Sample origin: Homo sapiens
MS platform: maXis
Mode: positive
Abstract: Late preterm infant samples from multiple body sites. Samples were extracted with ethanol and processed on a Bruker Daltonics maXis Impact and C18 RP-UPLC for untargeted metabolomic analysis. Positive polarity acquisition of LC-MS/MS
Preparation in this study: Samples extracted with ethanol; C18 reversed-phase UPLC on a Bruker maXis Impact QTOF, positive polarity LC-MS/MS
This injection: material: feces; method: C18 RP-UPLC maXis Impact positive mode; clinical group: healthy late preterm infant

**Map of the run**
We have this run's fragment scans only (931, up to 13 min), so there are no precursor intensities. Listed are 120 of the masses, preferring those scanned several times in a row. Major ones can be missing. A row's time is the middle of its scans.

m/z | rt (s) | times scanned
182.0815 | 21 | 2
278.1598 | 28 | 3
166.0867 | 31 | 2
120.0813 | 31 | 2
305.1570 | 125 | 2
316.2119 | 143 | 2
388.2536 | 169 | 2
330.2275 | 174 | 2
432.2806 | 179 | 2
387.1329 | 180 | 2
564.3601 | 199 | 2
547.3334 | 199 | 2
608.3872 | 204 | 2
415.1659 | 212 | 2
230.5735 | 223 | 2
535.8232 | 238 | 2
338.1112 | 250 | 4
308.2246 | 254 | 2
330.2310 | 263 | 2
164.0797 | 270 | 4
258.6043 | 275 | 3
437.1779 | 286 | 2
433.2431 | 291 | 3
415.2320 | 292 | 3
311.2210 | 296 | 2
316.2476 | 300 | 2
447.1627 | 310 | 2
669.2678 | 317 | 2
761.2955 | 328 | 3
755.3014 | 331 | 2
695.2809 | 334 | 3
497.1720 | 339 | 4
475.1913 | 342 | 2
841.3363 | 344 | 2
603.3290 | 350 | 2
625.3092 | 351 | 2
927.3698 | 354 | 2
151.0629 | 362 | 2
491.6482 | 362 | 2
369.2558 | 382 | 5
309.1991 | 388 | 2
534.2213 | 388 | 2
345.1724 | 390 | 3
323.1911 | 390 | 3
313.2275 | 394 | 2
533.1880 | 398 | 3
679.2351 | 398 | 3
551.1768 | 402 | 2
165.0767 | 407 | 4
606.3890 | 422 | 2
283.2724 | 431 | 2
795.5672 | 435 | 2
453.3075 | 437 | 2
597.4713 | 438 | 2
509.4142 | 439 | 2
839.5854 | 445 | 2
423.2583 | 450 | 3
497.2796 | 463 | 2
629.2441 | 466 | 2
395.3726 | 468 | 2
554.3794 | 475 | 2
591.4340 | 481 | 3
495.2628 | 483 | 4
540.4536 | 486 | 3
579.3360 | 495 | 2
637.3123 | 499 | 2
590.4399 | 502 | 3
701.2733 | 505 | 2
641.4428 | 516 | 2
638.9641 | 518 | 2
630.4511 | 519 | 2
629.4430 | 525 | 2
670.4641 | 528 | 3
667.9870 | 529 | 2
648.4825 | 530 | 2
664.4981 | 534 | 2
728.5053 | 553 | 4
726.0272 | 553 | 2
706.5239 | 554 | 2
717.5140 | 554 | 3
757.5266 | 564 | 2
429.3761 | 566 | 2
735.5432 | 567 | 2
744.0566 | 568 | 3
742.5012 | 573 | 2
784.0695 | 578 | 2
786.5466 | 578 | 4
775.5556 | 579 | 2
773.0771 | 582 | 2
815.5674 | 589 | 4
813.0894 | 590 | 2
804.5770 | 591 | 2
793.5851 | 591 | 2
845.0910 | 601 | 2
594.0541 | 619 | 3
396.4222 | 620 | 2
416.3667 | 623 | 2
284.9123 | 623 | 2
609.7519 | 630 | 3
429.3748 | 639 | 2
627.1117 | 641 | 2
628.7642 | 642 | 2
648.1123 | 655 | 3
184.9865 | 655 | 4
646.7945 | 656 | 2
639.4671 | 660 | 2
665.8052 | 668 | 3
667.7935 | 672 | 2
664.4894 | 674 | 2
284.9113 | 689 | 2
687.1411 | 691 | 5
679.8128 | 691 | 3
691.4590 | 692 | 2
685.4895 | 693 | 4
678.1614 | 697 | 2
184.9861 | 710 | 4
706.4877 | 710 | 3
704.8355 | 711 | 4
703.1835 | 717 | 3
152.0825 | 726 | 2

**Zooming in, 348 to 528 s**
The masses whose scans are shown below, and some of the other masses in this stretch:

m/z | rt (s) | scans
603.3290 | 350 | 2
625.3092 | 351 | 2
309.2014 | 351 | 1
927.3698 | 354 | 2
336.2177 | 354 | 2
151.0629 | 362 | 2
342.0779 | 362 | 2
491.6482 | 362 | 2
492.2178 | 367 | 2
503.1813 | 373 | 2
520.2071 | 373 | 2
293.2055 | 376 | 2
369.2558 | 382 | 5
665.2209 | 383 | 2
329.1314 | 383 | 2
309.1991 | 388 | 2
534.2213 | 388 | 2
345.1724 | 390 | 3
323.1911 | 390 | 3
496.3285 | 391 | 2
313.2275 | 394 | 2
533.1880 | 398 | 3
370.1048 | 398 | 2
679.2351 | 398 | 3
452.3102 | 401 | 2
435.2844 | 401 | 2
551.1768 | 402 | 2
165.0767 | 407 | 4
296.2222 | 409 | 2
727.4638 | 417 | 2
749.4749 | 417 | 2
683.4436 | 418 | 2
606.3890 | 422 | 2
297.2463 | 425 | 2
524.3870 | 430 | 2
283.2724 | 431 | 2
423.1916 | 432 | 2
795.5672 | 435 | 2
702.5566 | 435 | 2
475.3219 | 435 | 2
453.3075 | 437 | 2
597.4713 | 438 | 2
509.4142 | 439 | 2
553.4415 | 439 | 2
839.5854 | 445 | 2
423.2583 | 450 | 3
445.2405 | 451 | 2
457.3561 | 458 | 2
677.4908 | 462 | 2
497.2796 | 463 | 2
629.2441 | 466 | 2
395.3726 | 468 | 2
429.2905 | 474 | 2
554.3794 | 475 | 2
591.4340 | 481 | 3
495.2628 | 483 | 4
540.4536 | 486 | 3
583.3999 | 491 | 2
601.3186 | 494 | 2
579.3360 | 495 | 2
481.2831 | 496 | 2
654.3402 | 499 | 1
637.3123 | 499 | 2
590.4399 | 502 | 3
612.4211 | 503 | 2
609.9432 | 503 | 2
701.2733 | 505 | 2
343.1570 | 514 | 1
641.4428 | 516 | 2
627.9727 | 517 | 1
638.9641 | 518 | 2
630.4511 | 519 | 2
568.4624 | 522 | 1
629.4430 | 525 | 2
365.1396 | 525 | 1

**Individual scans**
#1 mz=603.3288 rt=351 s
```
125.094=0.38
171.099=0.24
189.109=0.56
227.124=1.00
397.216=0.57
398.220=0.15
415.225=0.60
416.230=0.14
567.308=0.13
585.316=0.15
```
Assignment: Precursor loses H2O to 585.316, 2 H2O to 567.308. No formula scored well. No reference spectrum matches.

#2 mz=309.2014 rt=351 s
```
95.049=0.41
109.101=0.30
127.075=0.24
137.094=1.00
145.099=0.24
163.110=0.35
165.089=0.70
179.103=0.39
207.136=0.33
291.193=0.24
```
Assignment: Precursor loses H2O to 291.193. No formula scored well. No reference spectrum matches.

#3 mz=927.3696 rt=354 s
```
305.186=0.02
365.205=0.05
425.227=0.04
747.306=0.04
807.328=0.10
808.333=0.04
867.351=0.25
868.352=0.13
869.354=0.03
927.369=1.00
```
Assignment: Precursor loses C2H4O2 to 867.351, C6H12O6 to 747.306. No formula scored well. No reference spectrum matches.

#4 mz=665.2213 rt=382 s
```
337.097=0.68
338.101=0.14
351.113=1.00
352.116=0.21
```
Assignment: Candidate ion formulas, none certain: C35H37O13+, score 0.16. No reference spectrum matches.

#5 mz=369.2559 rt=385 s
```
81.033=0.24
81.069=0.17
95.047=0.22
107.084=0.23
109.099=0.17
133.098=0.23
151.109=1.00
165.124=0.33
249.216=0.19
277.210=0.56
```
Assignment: No formula scored well. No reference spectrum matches.

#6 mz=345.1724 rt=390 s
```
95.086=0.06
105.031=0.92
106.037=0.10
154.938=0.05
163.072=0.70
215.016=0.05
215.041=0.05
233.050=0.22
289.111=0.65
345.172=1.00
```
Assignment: Precursor loses C4H8 to 289.111. Fragments with one fitting formula: 95.086 C7H11+. No formula scored well. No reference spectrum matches.

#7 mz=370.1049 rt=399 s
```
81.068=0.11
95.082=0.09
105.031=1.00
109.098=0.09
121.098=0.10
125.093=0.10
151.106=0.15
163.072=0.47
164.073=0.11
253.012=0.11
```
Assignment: No formula scored well. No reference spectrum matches.

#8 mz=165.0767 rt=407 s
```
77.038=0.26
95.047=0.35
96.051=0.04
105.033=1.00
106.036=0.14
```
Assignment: Candidate ion formulas, none certain: C7H9N4O+, score 0.77. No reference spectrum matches.

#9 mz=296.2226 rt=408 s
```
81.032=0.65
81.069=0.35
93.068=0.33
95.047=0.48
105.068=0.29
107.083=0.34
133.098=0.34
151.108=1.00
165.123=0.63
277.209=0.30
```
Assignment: Ion formula C17H30NO3+; adduct and structure open. This scan alone may not settle the call. Much of the strong signal is not assigned to this ion.

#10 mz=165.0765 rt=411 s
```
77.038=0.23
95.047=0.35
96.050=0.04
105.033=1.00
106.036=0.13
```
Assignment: Candidate ion formulas, none certain: C7H9N4O+, score 0.33. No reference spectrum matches.

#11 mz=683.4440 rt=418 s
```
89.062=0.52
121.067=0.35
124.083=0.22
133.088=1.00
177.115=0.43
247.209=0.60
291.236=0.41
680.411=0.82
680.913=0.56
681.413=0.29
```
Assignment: No formula scored well. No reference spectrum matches.

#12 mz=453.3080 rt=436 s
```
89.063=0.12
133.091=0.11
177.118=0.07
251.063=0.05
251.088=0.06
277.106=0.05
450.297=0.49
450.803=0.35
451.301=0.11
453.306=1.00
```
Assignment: Best ion formula, uncertain: C22H45O9+. The call may need more than this one scan.

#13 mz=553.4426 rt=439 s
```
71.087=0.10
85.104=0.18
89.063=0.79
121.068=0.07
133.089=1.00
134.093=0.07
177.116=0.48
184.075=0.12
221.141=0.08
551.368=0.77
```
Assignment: Best ion formula, uncertain: C28H61N2O8+. Another ion of the same compound would help confirm this. Much of the strong signal is not assigned to this ion.

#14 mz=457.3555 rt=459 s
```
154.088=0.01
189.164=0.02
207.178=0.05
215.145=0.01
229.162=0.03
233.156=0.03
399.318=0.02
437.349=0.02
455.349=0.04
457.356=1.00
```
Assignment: Precursor loses HF to 437.349. Fragments with one fitting formula: 154.088 C8H12NO2+. No formula scored well. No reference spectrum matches.

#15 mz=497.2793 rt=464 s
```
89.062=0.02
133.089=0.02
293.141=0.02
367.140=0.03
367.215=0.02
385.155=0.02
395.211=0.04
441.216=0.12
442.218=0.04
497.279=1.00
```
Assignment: Precursor loses C4H8 to 441.216. No formula scored well. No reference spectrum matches.

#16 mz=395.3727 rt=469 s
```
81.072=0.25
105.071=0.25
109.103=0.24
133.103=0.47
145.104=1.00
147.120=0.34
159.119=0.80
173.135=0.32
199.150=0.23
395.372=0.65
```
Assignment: Fragments with one fitting formula: 109.103 C8H13+, 105.071 C8H9+. No formula scored well. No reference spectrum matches.

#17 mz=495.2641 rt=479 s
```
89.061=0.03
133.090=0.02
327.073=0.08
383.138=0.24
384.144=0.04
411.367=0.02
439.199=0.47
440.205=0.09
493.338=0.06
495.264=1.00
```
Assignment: Best ion formula, uncertain: C30H40O4P+. This scan alone may not settle the call.

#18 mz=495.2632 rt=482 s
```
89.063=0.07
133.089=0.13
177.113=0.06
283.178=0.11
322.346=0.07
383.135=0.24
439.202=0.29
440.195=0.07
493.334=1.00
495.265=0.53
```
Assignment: Best ion formula, uncertain: C30H40O4P+. This scan alone may not settle the call. Much of the strong signal is not assigned to this ion.

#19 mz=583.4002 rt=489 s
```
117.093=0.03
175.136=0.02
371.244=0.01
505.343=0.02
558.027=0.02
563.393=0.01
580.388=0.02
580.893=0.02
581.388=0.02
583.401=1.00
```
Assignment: Precursor loses HF to 563.393. Fragments with one fitting formula: 117.093 C6H13O2+. No formula scored well. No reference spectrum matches.

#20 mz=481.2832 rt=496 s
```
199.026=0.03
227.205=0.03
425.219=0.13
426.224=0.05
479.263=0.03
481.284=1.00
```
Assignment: Best ion formula, uncertain: C32H37N2O2+. This scan alone may not settle the call.

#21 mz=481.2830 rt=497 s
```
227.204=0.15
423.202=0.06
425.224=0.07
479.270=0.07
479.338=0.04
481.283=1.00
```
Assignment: Best ion formula, uncertain: C32H37N2O2+. This scan alone may not settle the call.

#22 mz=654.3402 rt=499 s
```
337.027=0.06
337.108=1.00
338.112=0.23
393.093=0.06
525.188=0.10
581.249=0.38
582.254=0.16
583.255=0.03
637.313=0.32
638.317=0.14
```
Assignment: Precursor loses NH3 to 637.313. Candidate ion formulas, none certain: C35H48N3O9+, score 0.38. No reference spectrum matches.

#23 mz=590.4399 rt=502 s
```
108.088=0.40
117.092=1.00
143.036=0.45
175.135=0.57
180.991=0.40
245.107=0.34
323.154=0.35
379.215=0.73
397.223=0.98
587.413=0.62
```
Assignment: No formula scored well. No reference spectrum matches.

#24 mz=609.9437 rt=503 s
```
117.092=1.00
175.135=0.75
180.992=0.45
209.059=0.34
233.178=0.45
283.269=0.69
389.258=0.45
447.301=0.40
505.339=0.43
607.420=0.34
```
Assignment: Fragments with one fitting formula: 117.092 C6H13O2+. No formula scored well. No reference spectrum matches.

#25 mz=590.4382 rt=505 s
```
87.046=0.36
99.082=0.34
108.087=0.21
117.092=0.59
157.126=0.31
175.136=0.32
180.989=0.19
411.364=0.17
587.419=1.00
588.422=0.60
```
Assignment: Fragments with one fitting formula: 117.092 C6H13O2+. No formula scored well. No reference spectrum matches.

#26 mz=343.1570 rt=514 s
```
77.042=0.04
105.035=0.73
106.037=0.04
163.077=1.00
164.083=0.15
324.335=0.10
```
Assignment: Tentatively Di(propylene glycol) dibenzoate, CC(COCC(C)OC(=O)c1ccccc1)OC(=O)c1ccccc1 (C20H22O5, [M+H]+). Estimated probability 0.61. Likely class: Benzene and substituted derivatives.
Peak assignments:
m/z 163.077 C10H11O2+
m/z 105.035 C7H5O+
Possible structures for C20H22O5 [M+H]+ (probability):
Di(propylene glycol) dibenzoate, CC(COCC(C)OC(=O)c1ccccc1)OC(=O)c1ccccc1: 0.61
2-(2-benzoyloxypropoxy)propyl benzoate, CC(COC(=O)c1ccccc1)OCC(C)OC(=O)c1ccccc1: 0.11
3-(3-benzoyloxypropoxy)propyl benzoate, O=C(OCCCOCCCOC(=O)c1ccccc1)c1ccccc1: 0.10
2-(1-benzoyloxypropan-2-yloxy)propyl benzoate, CC(COC(=O)c1ccccc1)OC(C)COC(=O)c1ccccc1: 0.09
none of these: 0.09

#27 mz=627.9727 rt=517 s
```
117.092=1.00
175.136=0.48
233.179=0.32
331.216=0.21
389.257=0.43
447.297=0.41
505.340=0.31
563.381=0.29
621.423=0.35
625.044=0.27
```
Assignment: Fragments with one fitting formula: 117.092 C6H13O2+. No formula scored well. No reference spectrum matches.

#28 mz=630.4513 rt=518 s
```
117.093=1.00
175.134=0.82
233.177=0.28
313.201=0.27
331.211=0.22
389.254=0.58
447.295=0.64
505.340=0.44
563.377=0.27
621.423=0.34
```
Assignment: Fragments with one fitting formula: 117.093 C6H13O2+. No formula scored well. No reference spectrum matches.

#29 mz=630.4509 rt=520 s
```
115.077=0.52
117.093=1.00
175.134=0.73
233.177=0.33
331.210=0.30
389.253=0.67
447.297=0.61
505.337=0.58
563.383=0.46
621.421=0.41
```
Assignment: Fragments with one fitting formula: 115.077 C6H11O2+. No formula scored well. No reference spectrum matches.

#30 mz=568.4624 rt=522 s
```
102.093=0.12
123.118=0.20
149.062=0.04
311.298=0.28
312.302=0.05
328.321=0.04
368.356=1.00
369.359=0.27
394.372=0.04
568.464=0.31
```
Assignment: Ion C33H62NO6+, likely [M+H]+ of C33H61NO6; structure open. Estimated probability 0.88.
Peak assignments:
m/z 568.464 C33H62NO6+ precursor
m/z 394.372 C25H48NO2+
m/z 368.356 C23H46NO2+
m/z 328.321 C20H42NO2+
m/z 311.298 C20H39O2+
m/z 123.118 C9H15+
Possible structures for C33H61NO6 [M+H]+ (probability):
CCCCCCCCCCCCCCCCCC(=O)OCCN1C(C)(C)CC(OC(=O)CCC(=O)O)CC1(C)C (in silico): 0.22
none of these: 0.78

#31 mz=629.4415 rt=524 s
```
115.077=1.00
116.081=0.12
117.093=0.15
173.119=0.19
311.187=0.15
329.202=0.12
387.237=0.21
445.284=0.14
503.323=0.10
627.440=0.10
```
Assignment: Best ion formula, uncertain: C36H62NaO7+. This scan alone may not settle the call. Much of the strong signal is not assigned to this ion.

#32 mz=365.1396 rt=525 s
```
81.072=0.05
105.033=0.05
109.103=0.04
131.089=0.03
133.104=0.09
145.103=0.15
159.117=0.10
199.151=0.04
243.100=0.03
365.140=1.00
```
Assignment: Best ion formula, uncertain: C20H22NaO5+. This scan alone may not settle the call.

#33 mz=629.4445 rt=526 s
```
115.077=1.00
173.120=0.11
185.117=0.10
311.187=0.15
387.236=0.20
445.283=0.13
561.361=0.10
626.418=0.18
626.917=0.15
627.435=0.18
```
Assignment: Fragments with one fitting formula: 115.077 C6H11O2+. No formula scored well. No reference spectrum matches.

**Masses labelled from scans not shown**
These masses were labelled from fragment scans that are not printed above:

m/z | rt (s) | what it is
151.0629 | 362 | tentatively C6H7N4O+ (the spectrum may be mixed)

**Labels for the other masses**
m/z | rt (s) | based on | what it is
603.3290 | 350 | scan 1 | unlabelled
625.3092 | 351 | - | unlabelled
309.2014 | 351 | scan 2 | unlabelled
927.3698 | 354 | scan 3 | unlabelled
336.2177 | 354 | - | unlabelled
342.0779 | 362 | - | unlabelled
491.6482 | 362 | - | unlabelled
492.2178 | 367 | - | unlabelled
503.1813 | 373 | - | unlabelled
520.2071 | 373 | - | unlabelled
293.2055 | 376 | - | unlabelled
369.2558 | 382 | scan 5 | unlabelled
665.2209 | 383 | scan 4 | unlabelled
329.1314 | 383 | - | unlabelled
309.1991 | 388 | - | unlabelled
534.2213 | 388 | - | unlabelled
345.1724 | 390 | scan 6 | unlabelled
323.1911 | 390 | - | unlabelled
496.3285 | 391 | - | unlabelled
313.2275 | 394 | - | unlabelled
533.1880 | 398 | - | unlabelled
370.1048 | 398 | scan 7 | unlabelled
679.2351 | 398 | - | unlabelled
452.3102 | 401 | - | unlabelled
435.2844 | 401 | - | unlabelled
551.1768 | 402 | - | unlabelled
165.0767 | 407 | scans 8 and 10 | unlabelled
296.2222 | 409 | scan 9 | probably C17H30NO3+ (the spectrum may be mixed)
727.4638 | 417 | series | probably a PEG-type polymer or detergent, in a series 44.026 Da apart in neutral mass
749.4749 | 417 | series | probably a PEG-type polymer or detergent, in a series 44.026 Da apart in neutral mass
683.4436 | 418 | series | probably a PEG-type polymer or detergent, in a series 44.026 Da apart in neutral mass
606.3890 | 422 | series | probably a PEG-type polymer or detergent, in a series 44.026 Da apart in neutral mass
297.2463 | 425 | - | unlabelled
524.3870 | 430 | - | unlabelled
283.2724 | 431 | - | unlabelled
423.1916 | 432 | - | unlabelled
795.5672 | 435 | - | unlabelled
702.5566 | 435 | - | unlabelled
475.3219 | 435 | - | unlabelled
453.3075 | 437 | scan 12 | tentatively C22H45O9+
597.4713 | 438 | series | probably a PEG-type polymer or detergent, in a series 44.026 Da apart in neutral mass
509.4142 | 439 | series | probably a PEG-type polymer or detergent, in a series 44.026 Da apart in neutral mass
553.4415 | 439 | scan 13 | tentatively C28H61N2O8+ (the spectrum may be mixed)
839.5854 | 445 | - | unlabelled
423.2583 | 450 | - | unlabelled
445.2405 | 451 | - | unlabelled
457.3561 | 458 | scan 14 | unlabelled
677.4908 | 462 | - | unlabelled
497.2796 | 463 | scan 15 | unlabelled
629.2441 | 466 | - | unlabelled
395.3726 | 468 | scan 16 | unlabelled
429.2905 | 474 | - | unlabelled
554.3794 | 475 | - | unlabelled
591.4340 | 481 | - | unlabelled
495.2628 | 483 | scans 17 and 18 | tentatively C30H40O4P+
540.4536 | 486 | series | probably a PEG-type polymer or detergent, in a series 44.026 Da apart in neutral mass
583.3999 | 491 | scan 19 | unlabelled
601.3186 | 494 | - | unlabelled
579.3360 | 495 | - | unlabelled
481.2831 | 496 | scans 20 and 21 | tentatively C32H37N2O2+
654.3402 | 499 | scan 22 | unlabelled
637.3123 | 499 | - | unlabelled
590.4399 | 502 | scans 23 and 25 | unlabelled
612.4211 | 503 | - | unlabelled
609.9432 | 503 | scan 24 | unlabelled
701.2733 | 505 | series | probably a PEG-type polymer or detergent, in a series 44.026 Da apart in neutral mass
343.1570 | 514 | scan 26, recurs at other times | tentatively Di(propylene glycol) dibenzoate, C20H22O5 [M+H]+, usually a lab contaminant (perhaps background, or a peak's tail)
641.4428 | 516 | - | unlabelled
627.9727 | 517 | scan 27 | unlabelled
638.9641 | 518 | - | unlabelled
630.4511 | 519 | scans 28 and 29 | unlabelled
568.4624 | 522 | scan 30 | probably C33H61NO6 [M+H]+
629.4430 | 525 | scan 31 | tentatively C36H62NaO7+ (the spectrum may be mixed)
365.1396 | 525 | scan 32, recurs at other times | tentatively C20H22NaO5+ (perhaps background, or a peak's tail)